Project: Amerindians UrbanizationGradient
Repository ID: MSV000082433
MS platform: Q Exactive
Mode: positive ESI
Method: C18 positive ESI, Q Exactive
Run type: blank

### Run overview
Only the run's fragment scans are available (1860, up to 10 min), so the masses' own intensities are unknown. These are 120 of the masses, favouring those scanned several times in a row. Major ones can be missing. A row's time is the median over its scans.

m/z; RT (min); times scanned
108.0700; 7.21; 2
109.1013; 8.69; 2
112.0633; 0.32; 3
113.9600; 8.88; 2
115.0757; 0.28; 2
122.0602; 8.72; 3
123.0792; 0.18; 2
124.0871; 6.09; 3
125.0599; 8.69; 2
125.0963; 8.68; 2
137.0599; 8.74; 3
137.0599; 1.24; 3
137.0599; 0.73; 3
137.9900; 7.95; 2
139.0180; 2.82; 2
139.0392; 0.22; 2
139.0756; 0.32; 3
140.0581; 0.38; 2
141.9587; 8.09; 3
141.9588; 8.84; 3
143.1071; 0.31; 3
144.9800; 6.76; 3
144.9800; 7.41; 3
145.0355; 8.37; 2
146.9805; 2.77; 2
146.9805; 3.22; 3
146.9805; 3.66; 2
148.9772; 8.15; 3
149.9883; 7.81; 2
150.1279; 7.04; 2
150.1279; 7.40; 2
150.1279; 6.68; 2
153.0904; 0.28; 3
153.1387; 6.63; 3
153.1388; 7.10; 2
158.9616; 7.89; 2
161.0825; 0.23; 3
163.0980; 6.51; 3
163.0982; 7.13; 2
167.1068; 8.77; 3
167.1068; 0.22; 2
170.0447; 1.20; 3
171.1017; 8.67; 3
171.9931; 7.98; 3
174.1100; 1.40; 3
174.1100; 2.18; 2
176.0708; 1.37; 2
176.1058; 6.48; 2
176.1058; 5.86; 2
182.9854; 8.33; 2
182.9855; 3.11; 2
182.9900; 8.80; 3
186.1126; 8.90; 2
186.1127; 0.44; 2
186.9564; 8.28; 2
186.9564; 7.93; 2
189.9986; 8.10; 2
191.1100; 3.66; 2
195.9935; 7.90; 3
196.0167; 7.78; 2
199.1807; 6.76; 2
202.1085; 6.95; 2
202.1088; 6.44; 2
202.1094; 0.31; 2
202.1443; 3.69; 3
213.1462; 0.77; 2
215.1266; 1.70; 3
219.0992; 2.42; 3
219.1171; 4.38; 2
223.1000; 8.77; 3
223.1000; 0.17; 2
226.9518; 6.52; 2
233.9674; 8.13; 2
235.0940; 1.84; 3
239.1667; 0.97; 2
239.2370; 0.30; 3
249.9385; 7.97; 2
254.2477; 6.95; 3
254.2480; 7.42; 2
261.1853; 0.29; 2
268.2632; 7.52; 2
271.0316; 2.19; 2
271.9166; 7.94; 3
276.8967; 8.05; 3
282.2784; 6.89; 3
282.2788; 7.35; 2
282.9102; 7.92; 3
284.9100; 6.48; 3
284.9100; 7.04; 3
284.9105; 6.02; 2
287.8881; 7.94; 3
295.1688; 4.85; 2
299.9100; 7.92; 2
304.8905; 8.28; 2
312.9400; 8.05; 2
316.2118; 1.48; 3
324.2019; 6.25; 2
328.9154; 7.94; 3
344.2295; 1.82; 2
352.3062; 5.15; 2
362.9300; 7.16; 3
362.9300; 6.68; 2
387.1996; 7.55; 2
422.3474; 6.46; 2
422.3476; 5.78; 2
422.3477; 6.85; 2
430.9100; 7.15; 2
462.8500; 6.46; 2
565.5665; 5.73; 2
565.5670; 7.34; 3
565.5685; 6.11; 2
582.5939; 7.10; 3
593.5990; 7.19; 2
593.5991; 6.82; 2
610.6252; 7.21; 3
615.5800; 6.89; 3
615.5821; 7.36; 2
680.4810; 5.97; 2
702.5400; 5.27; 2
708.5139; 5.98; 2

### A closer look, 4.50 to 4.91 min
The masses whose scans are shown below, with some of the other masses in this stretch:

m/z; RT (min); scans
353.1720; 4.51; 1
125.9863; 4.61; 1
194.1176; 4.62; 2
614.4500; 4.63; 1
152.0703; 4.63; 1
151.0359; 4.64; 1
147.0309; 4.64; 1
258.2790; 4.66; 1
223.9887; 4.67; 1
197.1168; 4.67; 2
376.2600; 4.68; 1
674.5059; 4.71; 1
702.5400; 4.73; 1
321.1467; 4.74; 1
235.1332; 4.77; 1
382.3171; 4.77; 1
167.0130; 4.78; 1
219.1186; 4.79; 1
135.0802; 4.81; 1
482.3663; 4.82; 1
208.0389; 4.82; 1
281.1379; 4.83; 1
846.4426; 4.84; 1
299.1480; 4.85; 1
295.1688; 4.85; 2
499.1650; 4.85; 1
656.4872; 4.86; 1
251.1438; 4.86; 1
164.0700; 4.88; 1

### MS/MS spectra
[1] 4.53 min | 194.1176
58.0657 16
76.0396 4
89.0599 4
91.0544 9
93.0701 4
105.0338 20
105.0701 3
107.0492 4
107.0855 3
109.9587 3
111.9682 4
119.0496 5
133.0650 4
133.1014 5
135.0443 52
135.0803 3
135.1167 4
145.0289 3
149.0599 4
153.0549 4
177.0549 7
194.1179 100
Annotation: Best ion formula, uncertain: C11H16NO2+.
Assigned peaks:
- 194.1179 = precursor
- 149.0599 = C9H9O2+
- 135.1167 = C10H15+
- 135.0803 = C9H11O+
- 135.0443 = C8H7O2+
- 133.1014 = C10H13+
- 133.0650 = C9H9O+
- 119.0496 = C8H7O+
- 107.0855 = C8H11+
- 107.0492 = C7H7O+
- 105.0701 = C8H9+
- 105.0338 = C7H5O+
- 93.0701 = C7H9+
- 91.0544 = C7H7+
- 76.0396 = C2H6NO2+
- 58.0657 = C3H8N+

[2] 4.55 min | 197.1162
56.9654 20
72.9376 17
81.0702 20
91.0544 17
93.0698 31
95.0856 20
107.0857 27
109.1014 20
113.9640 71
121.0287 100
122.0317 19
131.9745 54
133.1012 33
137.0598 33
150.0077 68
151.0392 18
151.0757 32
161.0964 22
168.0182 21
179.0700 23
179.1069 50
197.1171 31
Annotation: Mass differences fit CH2O2 + H2O to 133.1012. Small ions: 133.1012 C10H13+, 109.1014 C8H13+, 107.0857 C8H11+, 95.0856 C7H11+, 93.0698 C7H9+, 91.0544 C7H7+, 81.0702 C6H9+. Possible markers: 91.0544 (benzyl or tropylium).

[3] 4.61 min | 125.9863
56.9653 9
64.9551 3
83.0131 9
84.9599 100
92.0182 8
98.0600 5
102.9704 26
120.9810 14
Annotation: Probably not a sample metabolite as such: calcium adduct ion, CaC3H4NO2+.

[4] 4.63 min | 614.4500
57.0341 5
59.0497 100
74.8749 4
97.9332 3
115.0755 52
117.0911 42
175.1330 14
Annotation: Likely formula C30H60O11 ([M+NH4]+, ion C30H64NO11+). Likely class: Organooxygen compounds.
Ranked candidates for C30H60O11 [M+NH4]+:
- CC(O)COC(C)COC(C)COC(C)COC(C)COC(C)COC(C)COC(C)COC(C)COCC1CO1 (in silico) (0.16)
- CC(CO)OCC(C)OCC(C)OCC(C)OCC(C)OCC(C)OCC(C)OCC(C)OCC(C)OCC1CO1 (in silico) (0.06)
- something else (0.78)
Assigned peaks:
- 175.1330 = C9H19O3+
- 117.0911 = C6H13O2+
- 115.0755 = C6H11O2+
- 59.0497 = C3H7O+
- 57.0341 = C3H5O+

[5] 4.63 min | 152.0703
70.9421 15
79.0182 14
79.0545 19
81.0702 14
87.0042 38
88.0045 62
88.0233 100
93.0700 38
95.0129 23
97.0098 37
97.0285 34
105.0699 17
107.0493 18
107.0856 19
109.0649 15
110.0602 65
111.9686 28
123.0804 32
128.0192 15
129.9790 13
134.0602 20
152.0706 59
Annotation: Likely formula C8H9NO2 ([M+H]+, ion C8H10NO2+).

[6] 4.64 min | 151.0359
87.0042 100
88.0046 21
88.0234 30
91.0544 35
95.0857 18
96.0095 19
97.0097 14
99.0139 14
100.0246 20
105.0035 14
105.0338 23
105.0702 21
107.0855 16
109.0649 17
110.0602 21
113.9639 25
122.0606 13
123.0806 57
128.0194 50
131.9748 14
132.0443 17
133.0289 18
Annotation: No confident match or formula.

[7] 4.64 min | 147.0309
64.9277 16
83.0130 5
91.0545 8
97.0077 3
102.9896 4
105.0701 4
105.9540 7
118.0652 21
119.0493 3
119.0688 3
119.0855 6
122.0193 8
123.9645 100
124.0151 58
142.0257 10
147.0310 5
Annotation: Small ions: 83.0130 C4H3O2+.

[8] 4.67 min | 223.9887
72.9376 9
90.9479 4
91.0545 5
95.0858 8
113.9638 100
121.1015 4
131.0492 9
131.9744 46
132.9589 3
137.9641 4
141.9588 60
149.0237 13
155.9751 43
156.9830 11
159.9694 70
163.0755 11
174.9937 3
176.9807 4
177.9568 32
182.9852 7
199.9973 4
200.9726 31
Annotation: Likely inorganic or metal-containing ion.

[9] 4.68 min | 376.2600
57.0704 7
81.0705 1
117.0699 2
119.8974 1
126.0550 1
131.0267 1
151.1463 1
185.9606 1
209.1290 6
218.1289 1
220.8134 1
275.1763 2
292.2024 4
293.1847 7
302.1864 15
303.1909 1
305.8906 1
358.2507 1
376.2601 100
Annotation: Likely CC(C)(C)C(=O)Nc1cc(NC(=O)C(C)(C)C)cc(NC(=O)C(C)(C)C)c1 (C21H33N3O3, [M+H]+).
Ranked candidates for C21H33N3O3 [M+H]+:
- CC(C)(C)C(=O)Nc1cc(NC(=O)C(C)(C)C)cc(NC(=O)C(C)(C)C)c1 (0.75)
- something else (0.25)
Assigned peaks:
- 376.2601 = precursor
- 358.2507 = C21H32N3O2+
- 302.1864 = C17H24N3O2+
- 292.2024 = C16H26N3O2+ (*Nc1cc(NC(=O)C(C)(C)C)cc(NC(=O)C(C)(C)C)c1)
- 275.1763 = C16H23N2O2+ (*c1cc(NC(=O)C(C)(C)C)cc(NC(=O)C(C)(C)C)c1)
- 218.1289 = C12H16N3O+
- 209.1290 = C11H17N2O2+
- 126.0550 = C6H8NO2+
- 117.0699 = C9H9+
- 81.0705 = C6H9+
- 57.0704 = C4H9+ (*C(C)(C)C)

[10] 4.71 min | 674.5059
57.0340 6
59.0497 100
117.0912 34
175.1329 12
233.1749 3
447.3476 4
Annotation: Best structure, with high confidence: PPG (11), CC(O)COC(C)COC(C)COC(C)COC(C)COC(C)COC(C)COC(C)COC(C)COC(C)COC(C)CO (C33H68O12, [M+NH4]+). Likely class: Organooxygen compounds.
Ranked candidates for C33H68O12 [M+NH4]+:
- PPG (11), CC(O)COC(C)COC(C)COC(C)COC(C)COC(C)COC(C)COC(C)COC(C)COC(C)COC(C)CO (0.94)
- something else (0.06)
Assigned peaks:
- 175.1329 = C9H19O3+
- 117.0912 = C6H13O2+
- 59.0497 = C3H7O+
- 57.0340 = C3H5O+

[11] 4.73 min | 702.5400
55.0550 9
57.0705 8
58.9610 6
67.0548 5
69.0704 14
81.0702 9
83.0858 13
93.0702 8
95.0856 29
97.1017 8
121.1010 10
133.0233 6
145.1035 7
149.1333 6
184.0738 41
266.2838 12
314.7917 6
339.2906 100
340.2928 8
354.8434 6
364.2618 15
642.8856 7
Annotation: Ion formula C39H77NO7P+; adduct and structure open. Likely class: Glycerophospholipids.
Assigned peaks:
- 364.2618 = C18H39NO4P+
- 339.2906 = C21H39O3+
- 266.2838 = C18H36N+
- 184.0738 = C5H15NO4P+
- 149.1333 = C11H17+
- 121.1010 = C9H13+
- 97.1017 = C7H13+
- 95.0856 = C7H11+
- 93.0702 = C7H9+
- 83.0858 = C6H11+
- 81.0702 = C6H9+
- 69.0704 = C5H9+
- 67.0548 = C5H7+
- 57.0705 = C4H9+
- 55.0550 = C4H7+

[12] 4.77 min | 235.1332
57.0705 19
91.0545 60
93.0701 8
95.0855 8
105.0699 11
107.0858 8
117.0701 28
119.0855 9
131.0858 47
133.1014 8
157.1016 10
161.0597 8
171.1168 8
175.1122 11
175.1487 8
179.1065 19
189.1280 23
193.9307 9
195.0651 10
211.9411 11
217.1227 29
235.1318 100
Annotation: Ion formula C14H19O3+; adduct and structure open.
Assigned peaks:
- 235.1318 = precursor
- 217.1227 = C14H17O2+
- 189.1280 = C13H17O+
- 179.1065 = C11H15O2+
- 175.1122 = C12H15O+
- 171.1168 = C13H15+
- 161.0597 = C10H9O2+
- 157.1016 = C12H13+
- 133.1014 = C10H13+
- 131.0858 = C10H11+
- 119.0855 = C9H11+
- 117.0701 = C9H9+
- 107.0858 = C8H11+
- 105.0699 = C8H9+
- 95.0855 = C7H11+
- 93.0701 = C7H9+
- 91.0545 = C7H7+
- 57.0705 = C4H9+

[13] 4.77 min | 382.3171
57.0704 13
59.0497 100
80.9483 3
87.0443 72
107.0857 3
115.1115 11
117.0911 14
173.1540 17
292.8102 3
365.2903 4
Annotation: Likely formula C19H40O6 ([M+NH4]+, ion C19H44NO6+). Likely class: Organooxygen compounds.
Ranked candidates for C19H40O6 [M+NH4]+:
- 5,8,11,14-tetramethyl-4,7,10,13,16-pentaoxaicosan-2-ol, CCCCOCC(C)OCC(C)OCC(C)OCC(C)OCC(C)O (0.20)
- CCCCOC(C)COC(C)COC(C)COC(C)COC(C)CO (0.10)
- CC(C)COC(C)COC(C)COC(C)COC(C)COC(C)CO (0.06)
- something else (0.64)
Assigned peaks:
- 365.2903 = C19H41O6+
- 173.1540 = C10H21O2+
- 117.0911 = C6H13O2+
- 115.1115 = C7H15O+
- 87.0443 = C4H7O2+
- 59.0497 = C3H7O+
- 57.0704 = C4H9+

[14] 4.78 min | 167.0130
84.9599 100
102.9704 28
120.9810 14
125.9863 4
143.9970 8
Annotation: Likely inorganic or metal-containing ion.

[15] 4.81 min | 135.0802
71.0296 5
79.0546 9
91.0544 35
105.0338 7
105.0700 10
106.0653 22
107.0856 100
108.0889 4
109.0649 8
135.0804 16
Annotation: Likely formula C9H10O ([M+H]+, ion C9H11O+). Likely class: Benzene and substituted derivatives.
Ranked candidates for C9H10O [M+H]+:
- 3,4-Dimethylbenzaldehyde, Cc1ccc(C=O)cc1C (0.15)
- 2,4-Dimethylbenzaldehyde, Cc1ccc(C=O)c(C)c1 (0.07)
- 3,5-Dimethylbenzaldehyde, Cc1cc(C)cc(C=O)c1 (0.04)
- something else (0.74)
Assigned peaks:
- 135.0804 = precursor
- 109.0649 = C7H9O+
- 107.0856 = C8H11+
- 105.0700 = C8H9+
- 105.0338 = C7H5O+
- 91.0544 = C7H7+
- 79.0546 = C6H7+

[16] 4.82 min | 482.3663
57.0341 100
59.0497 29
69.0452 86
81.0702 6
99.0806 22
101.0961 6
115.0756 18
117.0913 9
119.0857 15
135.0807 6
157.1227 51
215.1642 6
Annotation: Likely formula C24H48O8 ([M+NH4]+, ion C24H52NO8+). Likely class: Organooxygen compounds.
Ranked candidates for C24H48O8 [M+NH4]+:
- C=CCOCC(C)OCC(C)OCC(C)OCC(C)OCC(C)OCC(C)OCC(C)O (in silico) (0.22)
- something else (0.78)
Assigned peaks:
- 215.1642 = C12H23O3+
- 157.1227 = C9H17O2+
- 135.0807 = C9H11O+
- 119.0857 = C9H11+
- 117.0913 = C6H13O2+
- 115.0756 = C6H11O2+
- 101.0961 = C6H13O+
- 99.0806 = C6H11O+
- 81.0702 = C6H9+
- 59.0497 = C3H7O+
- 57.0341 = C3H5O+

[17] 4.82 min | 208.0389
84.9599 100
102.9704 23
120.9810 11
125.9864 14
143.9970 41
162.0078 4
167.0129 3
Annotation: Probably not a sample metabolite as such: calcium adduct ion, CaC7H10N3O2+.

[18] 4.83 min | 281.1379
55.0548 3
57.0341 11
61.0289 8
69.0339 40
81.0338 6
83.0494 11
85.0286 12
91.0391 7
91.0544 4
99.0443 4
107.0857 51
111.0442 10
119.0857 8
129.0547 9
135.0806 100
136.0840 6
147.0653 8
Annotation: Ion formula C15H21O5+; adduct and structure open.
Ranked candidates for C15H22O6 [M+H-H2O]+:
- Cc1ccc(C2OC(CO)C(O)C(C(O)CO)O2)cc1C (0.27)
- Cc1ccc(C2OCC(O)C(C(O)C(O)CO)O2)cc1C (0.09)
- Cc1ccc(C2OCC(O)C(C(O)C(O)CO)O2)c(C)c1 (0.07)
- something else (0.57)
Assigned peaks:
- 147.0653 = C6H11O4+
- 135.0806 = C9H11O+
- 129.0547 = C6H9O3+
- 119.0857 = C9H11+
- 111.0442 = C6H7O2+
- 107.0857 = C8H11+
- 91.0544 = C7H7+
- 91.0391 = C3H7O3+
- 85.0286 = C4H5O2+
- 83.0494 = C5H7O+
- 81.0338 = C5H5O+
- 69.0339 = C4H5O+
- 61.0289 = C2H5O2+
- 57.0341 = C3H5O+

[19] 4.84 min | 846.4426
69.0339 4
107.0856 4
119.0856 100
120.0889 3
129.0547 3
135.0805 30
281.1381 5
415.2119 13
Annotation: Small ions: 135.0805 C9H11O+, 119.0856 C9H11+.

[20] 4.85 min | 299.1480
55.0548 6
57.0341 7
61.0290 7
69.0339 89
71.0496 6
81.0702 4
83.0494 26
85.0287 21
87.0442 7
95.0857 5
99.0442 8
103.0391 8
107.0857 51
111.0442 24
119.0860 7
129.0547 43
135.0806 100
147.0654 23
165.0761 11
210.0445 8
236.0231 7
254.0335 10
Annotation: Likely formula C15H22O6 ([M+H]+, ion C15H23O6+).
Ranked candidates for C15H22O6 [M+H]+:
- Cc1ccc(C2OCC(O)C(C(O)C(O)CO)O2)cc1C (0.14)
- Cc1ccc(C2OC(CO)C(O)C(C(O)CO)O2)cc1C (0.11)
- Cc1ccc(C2OCC(O)C(C(O)C(O)CO)O2)c(C)c1 (0.05)
- something else (0.70)
Assigned peaks:
- 165.0761 = C6H13O5+
- 147.0654 = C6H11O4+
- 135.0806 = C9H11O+
- 129.0547 = C6H9O3+
- 119.0860 = C9H11+
- 111.0442 = C6H7O2+
- 107.0857 = C8H11+
- 103.0391 = C4H7O3+
- 99.0442 = C5H7O2+
- 95.0857 = C7H11+
- 87.0442 = C4H7O2+
- 85.0287 = C4H5O2+
- 83.0494 = C5H7O+
- 81.0702 = C6H9+
- 71.0496 = C4H7O+
- 69.0339 = C4H5O+
- 61.0290 = C2H5O2+
- 57.0341 = C3H5O+
- 55.0548 = C4H7+

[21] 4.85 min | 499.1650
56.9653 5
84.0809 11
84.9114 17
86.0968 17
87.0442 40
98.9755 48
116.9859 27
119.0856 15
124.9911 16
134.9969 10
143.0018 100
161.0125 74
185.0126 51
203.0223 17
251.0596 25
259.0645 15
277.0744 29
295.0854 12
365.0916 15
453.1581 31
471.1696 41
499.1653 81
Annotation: Mass differences fit CO to 471.1696. Small ions: 119.0856 C9H11+, 87.0442 C4H7O2+, 86.0968 C5H12N+, 84.0809 C5H10N+. Possible markers: 86.0968 (leucine or isoleucine immonium).

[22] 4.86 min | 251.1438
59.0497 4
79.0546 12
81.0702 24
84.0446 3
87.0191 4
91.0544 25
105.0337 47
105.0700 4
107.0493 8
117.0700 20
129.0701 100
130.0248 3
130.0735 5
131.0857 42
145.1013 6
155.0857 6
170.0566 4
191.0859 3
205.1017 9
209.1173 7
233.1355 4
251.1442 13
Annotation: Ion formula C18H19O+; adduct and structure open.
Assigned peaks:
- 251.1442 = precursor
- 205.1017 = C16H13+
- 155.0857 = C12H11+
- 145.1013 = C11H13+
- 131.0857 = C10H11+
- 129.0701 = C10H9+
- 117.0700 = C9H9+
- 107.0493 = C7H7O+
- 105.0700 = C8H9+
- 105.0337 = C7H5O+
- 91.0544 = C7H7+
- 81.0702 = C6H9+
- 79.0546 = C6H7+

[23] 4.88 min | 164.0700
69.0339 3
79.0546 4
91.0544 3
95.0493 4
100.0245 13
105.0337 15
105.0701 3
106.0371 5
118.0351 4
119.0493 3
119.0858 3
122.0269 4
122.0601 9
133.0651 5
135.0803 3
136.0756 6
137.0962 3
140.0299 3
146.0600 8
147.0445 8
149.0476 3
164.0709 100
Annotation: Ion formula C9H10NO2+; adduct and structure open.
Assigned peaks:
- 164.0709 = precursor
- 149.0476 = C8H7NO2+•
- 147.0445 = C9H7O2+
- 146.0600 = C9H8NO+
- 136.0756 = C8H10NO+
- 122.0601 = C7H8NO+
- 119.0493 = C8H7O+
- 105.0701 = C8H9+
- 105.0337 = C7H5O+
- 95.0493 = C6H7O+
- 91.0544 = C7H7+
- 79.0546 = C6H7+
- 69.0339 = C4H5O+

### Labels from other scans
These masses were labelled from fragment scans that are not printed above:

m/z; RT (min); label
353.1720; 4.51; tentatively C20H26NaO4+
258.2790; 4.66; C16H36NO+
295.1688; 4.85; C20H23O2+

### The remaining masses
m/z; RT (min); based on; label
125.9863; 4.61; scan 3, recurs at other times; probably a calcium adduct ion (perhaps background, or a peak's tail)
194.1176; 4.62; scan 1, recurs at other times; tentatively C11H16NO2+ (perhaps background, or a peak's tail)
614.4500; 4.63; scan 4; probably C30H60O11 [M+NH4]+
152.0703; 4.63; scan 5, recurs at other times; probably C8H9NO2 [M+H]+ (perhaps background, or a peak's tail)
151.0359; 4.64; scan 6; not assigned
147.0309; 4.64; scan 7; not assigned
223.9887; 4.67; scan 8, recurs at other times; probably an inorganic or metal-containing ion (perhaps background, or a peak's tail)
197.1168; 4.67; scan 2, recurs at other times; not assigned (perhaps background, or a peak's tail)
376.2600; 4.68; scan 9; likely CC(C)(C)C(=O)Nc1cc(NC(=O)C(C)(C)C)cc(NC(=O)C(C)(C)C)c1, C21H33N3O3 [M+H]+, usually a lab contaminant
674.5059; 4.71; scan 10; PPG (11), C33H68O12 [M+NH4]+, usually a lab contaminant
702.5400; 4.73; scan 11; C39H77NO7P+
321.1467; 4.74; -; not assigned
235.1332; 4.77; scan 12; C14H19O3+
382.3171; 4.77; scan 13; probably C19H40O6 [M+NH4]+
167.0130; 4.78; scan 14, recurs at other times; probably an inorganic or metal-containing ion (perhaps background, or a peak's tail)
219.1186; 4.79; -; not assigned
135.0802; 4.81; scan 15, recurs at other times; probably C9H10O [M+H]+ (perhaps background, or a peak's tail)
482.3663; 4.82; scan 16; probably C24H48O8 [M+NH4]+
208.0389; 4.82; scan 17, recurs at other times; probably a calcium adduct ion (perhaps background, or a peak's tail)
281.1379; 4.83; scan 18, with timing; probably [M+H-H2O]+ of the molecule that gives 299.1480 (C15H22O6)
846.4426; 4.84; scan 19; not assigned
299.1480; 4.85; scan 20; probably C15H22O6 [M+H]+
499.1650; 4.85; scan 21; not assigned
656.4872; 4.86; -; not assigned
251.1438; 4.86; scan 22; C18H19O+
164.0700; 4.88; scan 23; C9H10NO2+

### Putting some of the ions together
- At 4.85 min, 2 masses probably come from one molecule, C15H22O6: 299.1480 [M+H]+ and 281.1379 [M+H-H2O]+.